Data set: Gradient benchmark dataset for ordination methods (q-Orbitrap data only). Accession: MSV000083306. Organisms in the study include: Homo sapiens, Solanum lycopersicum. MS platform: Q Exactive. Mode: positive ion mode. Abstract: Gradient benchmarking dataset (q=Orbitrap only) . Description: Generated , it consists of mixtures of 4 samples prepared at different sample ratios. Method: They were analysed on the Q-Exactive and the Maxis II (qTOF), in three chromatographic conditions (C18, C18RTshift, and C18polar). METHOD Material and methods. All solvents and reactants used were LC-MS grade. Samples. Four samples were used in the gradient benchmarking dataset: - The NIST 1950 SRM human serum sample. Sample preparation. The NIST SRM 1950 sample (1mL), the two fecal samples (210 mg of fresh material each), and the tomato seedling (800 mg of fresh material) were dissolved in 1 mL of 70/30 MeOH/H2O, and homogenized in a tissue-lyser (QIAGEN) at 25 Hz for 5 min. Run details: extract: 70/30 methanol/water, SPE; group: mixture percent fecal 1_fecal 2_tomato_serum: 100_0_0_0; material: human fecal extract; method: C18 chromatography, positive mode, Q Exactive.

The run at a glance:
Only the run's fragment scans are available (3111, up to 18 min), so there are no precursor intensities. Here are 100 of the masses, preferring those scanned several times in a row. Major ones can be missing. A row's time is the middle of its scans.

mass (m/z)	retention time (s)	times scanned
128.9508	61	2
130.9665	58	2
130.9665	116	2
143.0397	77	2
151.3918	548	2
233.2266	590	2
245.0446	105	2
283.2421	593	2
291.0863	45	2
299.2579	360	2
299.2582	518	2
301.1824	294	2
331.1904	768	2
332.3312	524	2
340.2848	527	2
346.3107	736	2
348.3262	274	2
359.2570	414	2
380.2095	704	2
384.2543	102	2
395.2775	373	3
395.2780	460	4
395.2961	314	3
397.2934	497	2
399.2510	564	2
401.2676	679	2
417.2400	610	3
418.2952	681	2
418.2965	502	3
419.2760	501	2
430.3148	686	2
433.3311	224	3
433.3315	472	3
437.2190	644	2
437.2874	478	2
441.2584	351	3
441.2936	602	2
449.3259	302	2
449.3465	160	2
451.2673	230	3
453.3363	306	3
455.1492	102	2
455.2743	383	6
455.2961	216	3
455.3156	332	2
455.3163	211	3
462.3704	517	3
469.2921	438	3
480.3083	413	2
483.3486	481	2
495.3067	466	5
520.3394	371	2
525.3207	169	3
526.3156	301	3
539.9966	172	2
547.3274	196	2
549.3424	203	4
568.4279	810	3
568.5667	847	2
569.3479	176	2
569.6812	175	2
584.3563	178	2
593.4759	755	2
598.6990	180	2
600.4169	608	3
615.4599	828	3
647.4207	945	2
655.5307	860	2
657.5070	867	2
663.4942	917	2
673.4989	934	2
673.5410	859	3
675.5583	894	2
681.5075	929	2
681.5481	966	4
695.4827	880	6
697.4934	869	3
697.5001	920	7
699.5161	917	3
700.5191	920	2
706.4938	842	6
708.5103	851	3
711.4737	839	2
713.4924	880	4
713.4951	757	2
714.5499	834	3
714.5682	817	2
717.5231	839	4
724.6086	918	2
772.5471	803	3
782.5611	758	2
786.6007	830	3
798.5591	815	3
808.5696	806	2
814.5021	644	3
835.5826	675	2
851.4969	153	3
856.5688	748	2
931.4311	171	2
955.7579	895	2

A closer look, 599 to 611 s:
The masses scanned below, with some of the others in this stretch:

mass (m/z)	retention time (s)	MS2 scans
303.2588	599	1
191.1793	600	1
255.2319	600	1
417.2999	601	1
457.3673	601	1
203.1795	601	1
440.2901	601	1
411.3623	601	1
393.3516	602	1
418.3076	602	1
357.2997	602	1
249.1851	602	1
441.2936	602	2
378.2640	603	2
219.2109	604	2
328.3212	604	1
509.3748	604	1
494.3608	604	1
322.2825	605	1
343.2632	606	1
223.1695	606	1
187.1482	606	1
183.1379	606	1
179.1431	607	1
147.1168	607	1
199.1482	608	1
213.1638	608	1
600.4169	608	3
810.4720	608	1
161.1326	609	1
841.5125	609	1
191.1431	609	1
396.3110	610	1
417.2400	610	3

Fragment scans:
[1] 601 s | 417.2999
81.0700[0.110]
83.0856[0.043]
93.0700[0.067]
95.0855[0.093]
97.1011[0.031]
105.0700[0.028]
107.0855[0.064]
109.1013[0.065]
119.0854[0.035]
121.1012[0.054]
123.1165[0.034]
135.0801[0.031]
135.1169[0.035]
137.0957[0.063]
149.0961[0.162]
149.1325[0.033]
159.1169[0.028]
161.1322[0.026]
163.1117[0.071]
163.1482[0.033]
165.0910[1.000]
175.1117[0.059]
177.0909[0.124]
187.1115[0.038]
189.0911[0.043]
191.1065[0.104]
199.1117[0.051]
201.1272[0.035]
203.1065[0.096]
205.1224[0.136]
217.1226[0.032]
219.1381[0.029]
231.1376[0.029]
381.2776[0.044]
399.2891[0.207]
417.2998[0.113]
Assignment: Composition C26H41O4+; not identified further. Likely class: Prenol lipids.
Assigned peaks:
- 81.0700: C6H9+
- 83.0856: C6H11+
- 93.0700: C7H9+
- 95.0855: C7H11+
- 107.0855: C8H11+
- 109.1013: C8H13+
- 137.0957: C9H13O+
- 149.0961: C10H13O+
- 163.1117: C11H15O+
- 165.0910: C10H13O2+
- 175.1117: C12H15O+
- 177.0909: C11H13O2+
- 189.0911: C12H13O2+
- 191.1065: C12H15O2+
- 199.1117: C14H15O+
- 203.1065: C13H15O2+
- 205.1224: C13H17O2+
- 381.2776: C26H37O2+
- 399.2891: C26H39O3+
- 417.2998: C26H41O4+ (precursor)

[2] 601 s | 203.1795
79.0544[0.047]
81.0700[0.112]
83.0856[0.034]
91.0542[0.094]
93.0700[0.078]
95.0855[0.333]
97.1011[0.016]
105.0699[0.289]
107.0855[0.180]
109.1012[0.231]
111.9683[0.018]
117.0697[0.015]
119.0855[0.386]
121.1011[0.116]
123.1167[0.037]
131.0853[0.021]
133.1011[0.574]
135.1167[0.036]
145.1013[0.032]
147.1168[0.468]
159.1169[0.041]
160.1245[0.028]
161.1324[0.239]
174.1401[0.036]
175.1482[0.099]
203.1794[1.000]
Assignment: Composition C15H23+; not identified further.
Assigned peaks:
- 79.0544: C6H7+
- 81.0700: C6H9+
- 83.0856: C6H11+
- 91.0542: C7H7+
- 93.0700: C7H9+
- 95.0855: C7H11+
- 105.0699: C8H9+
- 107.0855: C8H11+
- 109.1012: C8H13+
- 119.0855: C9H11+
- 145.1013: C11H13+
- 147.1168: C11H15+
- 159.1169: C12H15+
- 161.1324: C12H17+
- 175.1482: C13H19+
- 203.1794: C15H23+ (precursor)

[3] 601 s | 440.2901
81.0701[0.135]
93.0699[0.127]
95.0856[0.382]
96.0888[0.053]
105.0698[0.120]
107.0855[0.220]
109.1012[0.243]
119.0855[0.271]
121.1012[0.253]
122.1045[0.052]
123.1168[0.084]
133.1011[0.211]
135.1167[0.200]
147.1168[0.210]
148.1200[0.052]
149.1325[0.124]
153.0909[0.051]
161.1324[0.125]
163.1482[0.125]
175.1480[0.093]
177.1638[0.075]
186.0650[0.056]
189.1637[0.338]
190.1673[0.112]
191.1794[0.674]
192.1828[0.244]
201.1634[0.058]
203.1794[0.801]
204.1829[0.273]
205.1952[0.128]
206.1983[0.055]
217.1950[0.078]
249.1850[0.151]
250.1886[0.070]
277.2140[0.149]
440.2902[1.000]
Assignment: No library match. Ranked ion formulas (unconfirmed): C26H38N3O3+, score 0.14. By mass alone: 163.1482 C12H19+, 161.1324 C12H17+, 149.1325 C11H17+, 147.1168 C11H15+, 119.0855 C9H11+, 109.1012 C8H13+, 107.0855 C8H11+, 105.0698 C8H9+, 95.0856 C7H11+, 93.0699 C7H9+, 81.0701 C6H9+.

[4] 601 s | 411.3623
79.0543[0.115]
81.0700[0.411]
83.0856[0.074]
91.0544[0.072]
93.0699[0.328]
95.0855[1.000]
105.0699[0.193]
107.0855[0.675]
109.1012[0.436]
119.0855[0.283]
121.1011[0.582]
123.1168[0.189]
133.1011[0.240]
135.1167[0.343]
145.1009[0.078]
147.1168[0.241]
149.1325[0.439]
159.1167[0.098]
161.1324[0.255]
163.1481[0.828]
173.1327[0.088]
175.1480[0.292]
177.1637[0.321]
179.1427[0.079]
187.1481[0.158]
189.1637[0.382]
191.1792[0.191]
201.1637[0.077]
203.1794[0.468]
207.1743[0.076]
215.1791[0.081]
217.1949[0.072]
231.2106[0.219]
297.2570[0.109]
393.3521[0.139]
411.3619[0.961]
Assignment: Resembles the [M+H-H2O]+ spectrum of Katonic acid methyl ester (COC(=O)C1(C)CCC2(C)CCC3(C)C(=CCC4C5(C)CCC(O)C(C)(C)C5CCC43C)C2C1, m/z 453.3727); the precursor differs by -C2H2O. That gives C29H47O+.
Assigned peaks:
- 79.0543: C6H7+
- 81.0700: C6H9+
- 83.0856: C6H11+
- 91.0544: C7H7+
- 93.0699: C7H9+
- 95.0855: C7H11+
- 105.0699: C8H9+
- 107.0855: C8H11+
- 109.1012: C8H13+
- 119.0855: C9H11+
- 145.1009: C11H13+
- 147.1168: C11H15+
- 149.1325: C11H17+
- 159.1167: C12H15+
- 161.1324: C12H17+
- 163.1481: C12H19+
- 173.1327: C13H17+
- 175.1480: C13H19+
- 177.1637: C13H21+
- 187.1481: C14H19+
- 189.1637: C14H21+
- 191.1792: C14H23+
- 201.1637: C15H21+
- 203.1794: C15H23+
- 207.1743: C14H23O+
- 215.1791: C16H23+
- 217.1949: C16H25+
- 231.2106: C17H27+
- 393.3521: C29H45+
- 411.3619: C29H47O+ (precursor)

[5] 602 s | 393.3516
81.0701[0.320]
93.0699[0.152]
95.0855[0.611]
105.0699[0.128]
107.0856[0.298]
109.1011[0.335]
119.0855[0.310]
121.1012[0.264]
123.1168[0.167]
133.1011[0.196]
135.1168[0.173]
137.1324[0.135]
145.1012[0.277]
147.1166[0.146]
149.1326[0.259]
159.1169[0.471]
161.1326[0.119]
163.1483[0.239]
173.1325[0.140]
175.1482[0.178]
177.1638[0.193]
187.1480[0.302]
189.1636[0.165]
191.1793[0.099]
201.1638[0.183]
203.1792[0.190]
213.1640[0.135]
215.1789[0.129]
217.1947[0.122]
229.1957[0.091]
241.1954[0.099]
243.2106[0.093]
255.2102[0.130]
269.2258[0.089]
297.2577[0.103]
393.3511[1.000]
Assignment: Ion formula probably C29H45+.
Assigned peaks:
- 81.0701: C6H9+
- 93.0699: C7H9+
- 95.0855: C7H11+
- 105.0699: C8H9+
- 107.0856: C8H11+
- 109.1011: C8H13+
- 119.0855: C9H11+
- 137.1324: C10H17+
- 145.1012: C11H13+
- 147.1166: C11H15+
- 149.1326: C11H17+
- 159.1169: C12H15+
- 161.1326: C12H17+
- 163.1483: C12H19+
- 173.1325: C13H17+
- 175.1482: C13H19+
- 177.1638: C13H21+
- 187.1480: C14H19+
- 189.1636: C14H21+
- 191.1793: C14H23+
- 201.1638: C15H21+
- 203.1792: C15H23+
- 213.1640: C16H21+
- 215.1789: C16H23+
- 217.1947: C16H25+
- 229.1957: C17H25+
- 241.1954: C18H25+
- 243.2106: C18H27+
- 255.2102: C19H27+
- 269.2258: C20H29+
- 297.2577: C22H33+
- 393.3511: C29H45+ (precursor)

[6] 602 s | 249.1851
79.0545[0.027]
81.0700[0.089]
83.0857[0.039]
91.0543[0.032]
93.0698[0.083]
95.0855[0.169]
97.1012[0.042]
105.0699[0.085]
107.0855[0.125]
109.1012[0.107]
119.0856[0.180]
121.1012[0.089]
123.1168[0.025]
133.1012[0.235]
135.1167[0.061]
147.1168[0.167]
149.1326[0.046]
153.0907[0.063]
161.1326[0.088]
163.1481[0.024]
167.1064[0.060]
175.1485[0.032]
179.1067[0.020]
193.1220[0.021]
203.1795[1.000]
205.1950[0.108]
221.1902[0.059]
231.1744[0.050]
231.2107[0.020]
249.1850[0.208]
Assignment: Composition C16H25O2+; not identified further.
Assigned peaks:
- 81.0700: C6H9+
- 93.0698: C7H9+
- 95.0855: C7H11+
- 97.1012: C7H13+
- 105.0699: C8H9+
- 107.0855: C8H11+
- 109.1012: C8H13+
- 119.0856: C9H11+
- 147.1168: C11H15+
- 149.1326: C11H17+
- 153.0907: C9H13O2+
- 161.1326: C12H17+
- 167.1064: C10H15O2+
- 203.1795: C15H23+
- 205.1950: C15H25+
- 221.1902: C15H25O+
- 231.1744: C16H23O+
- 249.1850: C16H25O2+ (precursor)

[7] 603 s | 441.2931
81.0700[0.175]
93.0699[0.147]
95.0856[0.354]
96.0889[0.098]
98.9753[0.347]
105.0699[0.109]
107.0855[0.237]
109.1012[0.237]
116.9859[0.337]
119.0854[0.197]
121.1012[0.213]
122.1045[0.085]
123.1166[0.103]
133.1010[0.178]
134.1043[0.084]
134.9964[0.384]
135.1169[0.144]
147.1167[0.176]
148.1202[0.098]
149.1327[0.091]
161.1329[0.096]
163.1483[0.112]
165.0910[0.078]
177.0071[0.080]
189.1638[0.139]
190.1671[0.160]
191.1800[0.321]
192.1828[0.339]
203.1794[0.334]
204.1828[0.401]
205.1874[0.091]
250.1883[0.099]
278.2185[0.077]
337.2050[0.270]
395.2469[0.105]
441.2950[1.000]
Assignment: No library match. No formula scored well. By mass alone: 165.0910 C10H13O2+, 163.1483 C12H19+, 161.1329 C12H17+, 149.1327 C11H17+, 147.1167 C11H15+, 119.0854 C9H11+, 109.1012 C8H13+, 107.0855 C8H11+, 105.0699 C8H9+, 95.0856 C7H11+, 93.0699 C7H9+, 81.0700 C6H9+.

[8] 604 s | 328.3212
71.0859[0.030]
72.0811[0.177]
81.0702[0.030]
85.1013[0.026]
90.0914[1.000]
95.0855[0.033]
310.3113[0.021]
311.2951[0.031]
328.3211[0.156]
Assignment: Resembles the [M+H]+ spectrum of Palmitoylethanolamide (CCCCCCCCCCCCCCCC(=O)NCCO, m/z 300.2897); the precursor differs by +C2H4. Likely C20H41NO2, observed as [M+H]+. Reads as C2H4 more (chain two carbons longer, or two methyls).
Assigned peaks:
- 71.0859: C5H11+
- 72.0811: C4H10N+
- 81.0702: C6H9+
- 85.1013: C6H13+
- 90.0914: C4H12NO+
- 95.0855: C7H11+
- 310.3113: C20H40NO+
- 311.2951: C20H39O2+
- 328.3211: C20H42NO2+ (precursor)

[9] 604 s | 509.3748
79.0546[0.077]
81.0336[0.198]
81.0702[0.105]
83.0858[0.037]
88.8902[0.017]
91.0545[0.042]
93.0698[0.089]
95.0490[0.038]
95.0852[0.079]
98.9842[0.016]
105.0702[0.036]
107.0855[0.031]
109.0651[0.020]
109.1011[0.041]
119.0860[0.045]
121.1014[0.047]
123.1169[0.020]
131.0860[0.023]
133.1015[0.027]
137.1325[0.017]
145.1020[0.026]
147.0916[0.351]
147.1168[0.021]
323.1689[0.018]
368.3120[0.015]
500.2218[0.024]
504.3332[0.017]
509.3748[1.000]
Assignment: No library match. Ranked ion formulas (unconfirmed): C32H49N2O3+, score 0.30. By mass alone: 147.1168 C11H15+, 147.0916 C9H11N2+, 131.0860 C10H11+, 119.0860 C9H11+, 109.1011 C8H13+, 109.0651 C7H9O+, 107.0855 C8H11+, 105.0702 C8H9+, 95.0852 C7H11+, 95.0490 C6H7O+, 93.0698 C7H9+, 91.0545 C7H7+, 83.0858 C6H11+, 81.0702 C6H9+, 81.0336 C5H5O+, 79.0546 C6H7+.

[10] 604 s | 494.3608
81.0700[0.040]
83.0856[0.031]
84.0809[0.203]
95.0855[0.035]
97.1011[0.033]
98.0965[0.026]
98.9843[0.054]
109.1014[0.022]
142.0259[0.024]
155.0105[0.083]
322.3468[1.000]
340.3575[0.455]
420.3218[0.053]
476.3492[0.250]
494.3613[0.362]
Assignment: Lipid LPE O-20:1 (C25H52NO6P, [M+H]+), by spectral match. Compound class: ether lysophosphatidylethanolamine.
Assigned peaks:
- 84.0809: C5H10N+
- 155.0105: C3H8O5P+
- 322.3468: C22H44N+
- 340.3575: C22H46NO+
- 494.3613: C25H53NO6P+ (precursor)

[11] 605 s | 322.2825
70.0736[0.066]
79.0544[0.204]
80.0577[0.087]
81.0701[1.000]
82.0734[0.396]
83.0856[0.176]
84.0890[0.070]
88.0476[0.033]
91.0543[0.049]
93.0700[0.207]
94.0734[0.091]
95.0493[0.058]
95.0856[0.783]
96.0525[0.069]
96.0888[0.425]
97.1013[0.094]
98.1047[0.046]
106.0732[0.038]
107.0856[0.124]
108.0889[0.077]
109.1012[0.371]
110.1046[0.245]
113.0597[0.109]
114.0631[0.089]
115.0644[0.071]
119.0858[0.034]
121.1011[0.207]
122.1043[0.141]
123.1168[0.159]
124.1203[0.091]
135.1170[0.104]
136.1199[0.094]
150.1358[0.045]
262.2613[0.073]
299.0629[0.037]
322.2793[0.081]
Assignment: Composition C21H37O2+; not identified further. What was isolated is the M+1 isotope of that ion.

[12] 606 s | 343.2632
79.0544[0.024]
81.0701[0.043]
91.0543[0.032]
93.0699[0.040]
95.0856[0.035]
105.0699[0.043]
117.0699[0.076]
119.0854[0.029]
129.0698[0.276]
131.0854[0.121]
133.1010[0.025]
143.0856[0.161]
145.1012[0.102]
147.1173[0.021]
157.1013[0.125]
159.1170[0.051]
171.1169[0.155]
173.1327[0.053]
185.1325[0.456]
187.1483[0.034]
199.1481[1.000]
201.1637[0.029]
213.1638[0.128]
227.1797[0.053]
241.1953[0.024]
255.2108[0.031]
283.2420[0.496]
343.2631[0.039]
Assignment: Composition C23H35O2+; not identified further.
Assigned peaks:
- 81.0701: C6H9+
- 105.0699: C8H9+
- 117.0699: C9H9+
- 129.0698: C10H9+
- 131.0854: C10H11+
- 143.0856: C11H11+
- 145.1012: C11H13+
- 157.1013: C12H13+
- 159.1170: C12H15+
- 171.1169: C13H15+
- 173.1327: C13H17+
- 185.1325: C14H17+
- 199.1481: C15H19+
- 213.1638: C16H21+
- 227.1797: C17H23+
- 283.2420: C21H31+
- 343.2631: C23H35O2+ (precursor)

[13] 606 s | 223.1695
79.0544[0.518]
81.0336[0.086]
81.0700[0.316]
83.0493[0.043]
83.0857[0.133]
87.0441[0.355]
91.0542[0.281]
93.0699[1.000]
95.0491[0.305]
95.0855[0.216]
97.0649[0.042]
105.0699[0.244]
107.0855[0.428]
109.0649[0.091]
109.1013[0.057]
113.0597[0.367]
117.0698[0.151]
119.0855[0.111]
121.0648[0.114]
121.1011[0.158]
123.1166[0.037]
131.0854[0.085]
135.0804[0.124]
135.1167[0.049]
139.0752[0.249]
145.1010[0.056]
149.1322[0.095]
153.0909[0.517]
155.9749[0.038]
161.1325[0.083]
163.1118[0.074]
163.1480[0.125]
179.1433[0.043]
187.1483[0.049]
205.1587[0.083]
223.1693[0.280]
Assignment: A weak lead: FA 14:3, C14H22O2, [M+H]+.
Assigned peaks:
- 79.0544: C6H7+
- 81.0336: C5H5O+
- 81.0700: C6H9+
- 83.0493: C5H7O+
- 83.0857: C6H11+
- 87.0441: C4H7O2+
- 91.0542: C7H7+
- 93.0699: C7H9+
- 95.0491: C6H7O+
- 95.0855: C7H11+
- 97.0649: C6H9O+
- 105.0699: C8H9+
- 107.0855: C8H11+
- 109.0649: C7H9O+
- 109.1013: C8H13+
- 113.0597: C6H9O2+
- 117.0698: C9H9+
- 119.0855: C9H11+
- 121.0648: C8H9O+
- 135.0804: C9H11O+
- 139.0752: C8H11O2+
- 145.1010: C11H13+
- 149.1322: C11H17+
- 153.0909: C9H13O2+
- 161.1325: C12H17+
- 163.1118: C11H15O+
- 163.1480: C12H19+
- 179.1433: C12H19O+
- 187.1483: C14H19+
- 205.1587: C14H21O+
- 223.1693: C14H23O2+ (precursor)

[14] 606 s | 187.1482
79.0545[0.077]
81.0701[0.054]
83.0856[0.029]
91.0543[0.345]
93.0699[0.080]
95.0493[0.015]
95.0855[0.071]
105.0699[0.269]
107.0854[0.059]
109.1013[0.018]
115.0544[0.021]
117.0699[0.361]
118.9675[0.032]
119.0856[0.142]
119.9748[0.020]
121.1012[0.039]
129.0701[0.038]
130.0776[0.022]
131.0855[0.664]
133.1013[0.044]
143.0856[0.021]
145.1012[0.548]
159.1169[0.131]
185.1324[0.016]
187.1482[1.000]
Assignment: Comes out with scan 13, and together they fit one molecule, C14H22O2, as [M+H]+ there and [M+H-2H2O]+ here. The ion is then C14H19+.
Assigned peaks:
- 79.0545: C6H7+
- 81.0701: C6H9+
- 83.0856: C6H11+
- 91.0543: C7H7+
- 93.0699: C7H9+
- 95.0855: C7H11+
- 105.0699: C8H9+
- 107.0854: C8H11+
- 117.0699: C9H9+
- 119.0856: C9H11+
- 129.0701: C10H9+
- 131.0855: C10H11+
- 145.1012: C11H13+
- 159.1169: C12H15+
- 187.1482: C14H19+ (precursor)

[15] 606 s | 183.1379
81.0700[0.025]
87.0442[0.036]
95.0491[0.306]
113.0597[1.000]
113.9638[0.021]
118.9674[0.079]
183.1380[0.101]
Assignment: Composition C11H19O2+; not identified further.
Assigned peaks:
- 95.0491: C6H7O+
- 113.0597: C6H9O2+
- 183.1380: C11H19O2+ (precursor)

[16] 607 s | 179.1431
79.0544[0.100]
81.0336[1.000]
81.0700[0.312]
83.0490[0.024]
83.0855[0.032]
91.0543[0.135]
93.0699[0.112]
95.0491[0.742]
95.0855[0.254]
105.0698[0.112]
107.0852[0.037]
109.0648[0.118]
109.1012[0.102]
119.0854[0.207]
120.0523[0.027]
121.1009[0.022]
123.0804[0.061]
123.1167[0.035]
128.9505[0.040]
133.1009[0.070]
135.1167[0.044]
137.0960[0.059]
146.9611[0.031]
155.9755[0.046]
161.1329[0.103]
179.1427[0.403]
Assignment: Composition C12H19O+; not identified further.
Assigned peaks:
- 79.0544: C6H7+
- 81.0336: C5H5O+
- 81.0700: C6H9+
- 91.0543: C7H7+
- 93.0699: C7H9+
- 95.0491: C6H7O+
- 95.0855: C7H11+
- 105.0698: C8H9+
- 109.0648: C7H9O+
- 109.1012: C8H13+
- 119.0854: C9H11+
- 123.0804: C8H11O+
- 137.0960: C9H13O+
- 161.1329: C12H17+
- 179.1427: C12H19O+ (precursor)

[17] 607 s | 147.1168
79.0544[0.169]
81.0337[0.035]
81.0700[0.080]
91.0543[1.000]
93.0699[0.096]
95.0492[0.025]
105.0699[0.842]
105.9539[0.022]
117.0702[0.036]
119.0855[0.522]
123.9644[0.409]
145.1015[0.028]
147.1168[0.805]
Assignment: Composition C11H15+; not identified further.
Assigned peaks:
- 79.0544: C6H7+
- 81.0700: C6H9+
- 91.0543: C7H7+
- 93.0699: C7H9+
- 105.0699: C8H9+
- 119.0855: C9H11+
- 147.1168: C11H15+ (precursor)

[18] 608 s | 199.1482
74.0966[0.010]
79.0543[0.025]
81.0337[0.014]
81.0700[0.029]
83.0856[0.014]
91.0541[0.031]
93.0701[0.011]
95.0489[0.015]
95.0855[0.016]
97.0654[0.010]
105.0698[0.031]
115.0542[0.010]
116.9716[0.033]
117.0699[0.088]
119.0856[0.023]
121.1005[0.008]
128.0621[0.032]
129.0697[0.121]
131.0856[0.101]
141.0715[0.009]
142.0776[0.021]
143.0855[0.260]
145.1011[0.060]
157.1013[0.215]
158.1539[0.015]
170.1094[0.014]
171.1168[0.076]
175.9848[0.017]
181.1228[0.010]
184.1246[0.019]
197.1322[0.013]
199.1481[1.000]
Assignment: Composition C15H19+; not identified further.
Assigned peaks:
- 79.0543: C6H7+
- 81.0700: C6H9+
- 83.0856: C6H11+
- 91.0541: C7H7+
- 93.0701: C7H9+
- 95.0855: C7H11+
- 105.0698: C8H9+
- 117.0699: C9H9+
- 119.0856: C9H11+
- 128.0621: C10H8+•
- 129.0697: C10H9+
- 131.0856: C10H11+
- 143.0855: C11H11+
- 145.1011: C11H13+
- 157.1013: C12H13+
- 171.1168: C13H15+
- 199.1481: C15H19+ (precursor)

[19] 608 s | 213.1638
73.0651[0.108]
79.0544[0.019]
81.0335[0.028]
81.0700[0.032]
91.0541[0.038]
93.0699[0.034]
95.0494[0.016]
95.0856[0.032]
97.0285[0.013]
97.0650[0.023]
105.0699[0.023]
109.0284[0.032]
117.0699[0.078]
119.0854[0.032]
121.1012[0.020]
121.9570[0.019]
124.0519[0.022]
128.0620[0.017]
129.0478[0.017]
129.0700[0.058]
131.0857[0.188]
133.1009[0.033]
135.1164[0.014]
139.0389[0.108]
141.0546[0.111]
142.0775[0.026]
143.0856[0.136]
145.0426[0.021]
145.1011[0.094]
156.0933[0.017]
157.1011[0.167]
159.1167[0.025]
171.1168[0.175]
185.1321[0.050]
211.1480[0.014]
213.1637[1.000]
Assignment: Composition C16H21+; not identified further.
Assigned peaks:
- 79.0544: C6H7+
- 81.0700: C6H9+
- 91.0541: C7H7+
- 93.0699: C7H9+
- 95.0856: C7H11+
- 105.0699: C8H9+
- 117.0699: C9H9+
- 119.0854: C9H11+
- 129.0700: C10H9+
- 131.0857: C10H11+
- 142.0775: C11H10+•
- 143.0856: C11H11+
- 145.1011: C11H13+
- 157.1011: C12H13+
- 159.1167: C12H15+
- 171.1168: C13H15+
- 185.1321: C14H17+
- 213.1637: C16H21+ (precursor)

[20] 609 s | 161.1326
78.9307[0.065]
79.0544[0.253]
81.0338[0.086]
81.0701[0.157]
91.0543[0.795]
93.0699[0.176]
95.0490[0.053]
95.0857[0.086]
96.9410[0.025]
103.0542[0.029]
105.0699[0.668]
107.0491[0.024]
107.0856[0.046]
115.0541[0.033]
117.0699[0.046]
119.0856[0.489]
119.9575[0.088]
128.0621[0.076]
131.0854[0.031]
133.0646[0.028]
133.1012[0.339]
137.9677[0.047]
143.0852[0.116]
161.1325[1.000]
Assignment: Composition C12H17+; not identified further.
Assigned peaks:
- 79.0544: C6H7+
- 81.0701: C6H9+
- 91.0543: C7H7+
- 93.0699: C7H9+
- 95.0857: C7H11+
- 105.0699: C8H9+
- 107.0856: C8H11+
- 117.0699: C9H9+
- 119.0856: C9H11+
- 161.1325: C12H17+ (precursor)

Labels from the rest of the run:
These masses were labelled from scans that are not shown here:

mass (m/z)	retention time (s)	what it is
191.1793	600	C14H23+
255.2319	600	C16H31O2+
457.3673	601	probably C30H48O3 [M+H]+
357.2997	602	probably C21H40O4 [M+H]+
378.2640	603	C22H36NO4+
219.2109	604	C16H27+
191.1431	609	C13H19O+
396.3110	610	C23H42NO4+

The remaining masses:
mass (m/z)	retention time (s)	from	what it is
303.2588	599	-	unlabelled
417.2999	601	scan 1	C26H41O4+
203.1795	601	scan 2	C15H23+
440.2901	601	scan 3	unlabelled
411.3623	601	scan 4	C29H47O+
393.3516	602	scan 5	tentatively C29H45+
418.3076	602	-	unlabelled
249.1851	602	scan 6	C16H25O2+
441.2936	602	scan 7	unlabelled
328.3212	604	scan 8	probably C20H41NO2 [M+H]+
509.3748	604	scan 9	unlabelled
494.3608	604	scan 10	putatively LPE O-20:1, C25H52NO6P [M+H]+
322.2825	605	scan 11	perhaps an isotope peak of C21H37O2+
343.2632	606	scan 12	C23H35O2+
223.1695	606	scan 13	tentatively FA 14:3, C14H22O2 [M+H]+
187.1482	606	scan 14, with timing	probably [M+H-2H2O]+ of the molecule that gives 223.1695 (tentatively FA 14:3)
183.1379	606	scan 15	C11H19O2+
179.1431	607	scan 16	C12H19O+
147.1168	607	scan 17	C11H15+
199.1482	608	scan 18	C15H19+
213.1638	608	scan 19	C16H21+
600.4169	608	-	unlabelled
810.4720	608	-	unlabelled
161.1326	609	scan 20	C12H17+
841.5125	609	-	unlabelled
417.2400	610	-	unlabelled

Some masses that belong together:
- At 606 s, 2 masses probably come from one molecule, tentatively FA 14:3 (C14H22O2): 223.1695 [M+H]+ and 187.1482 [M+H-2H2O]+.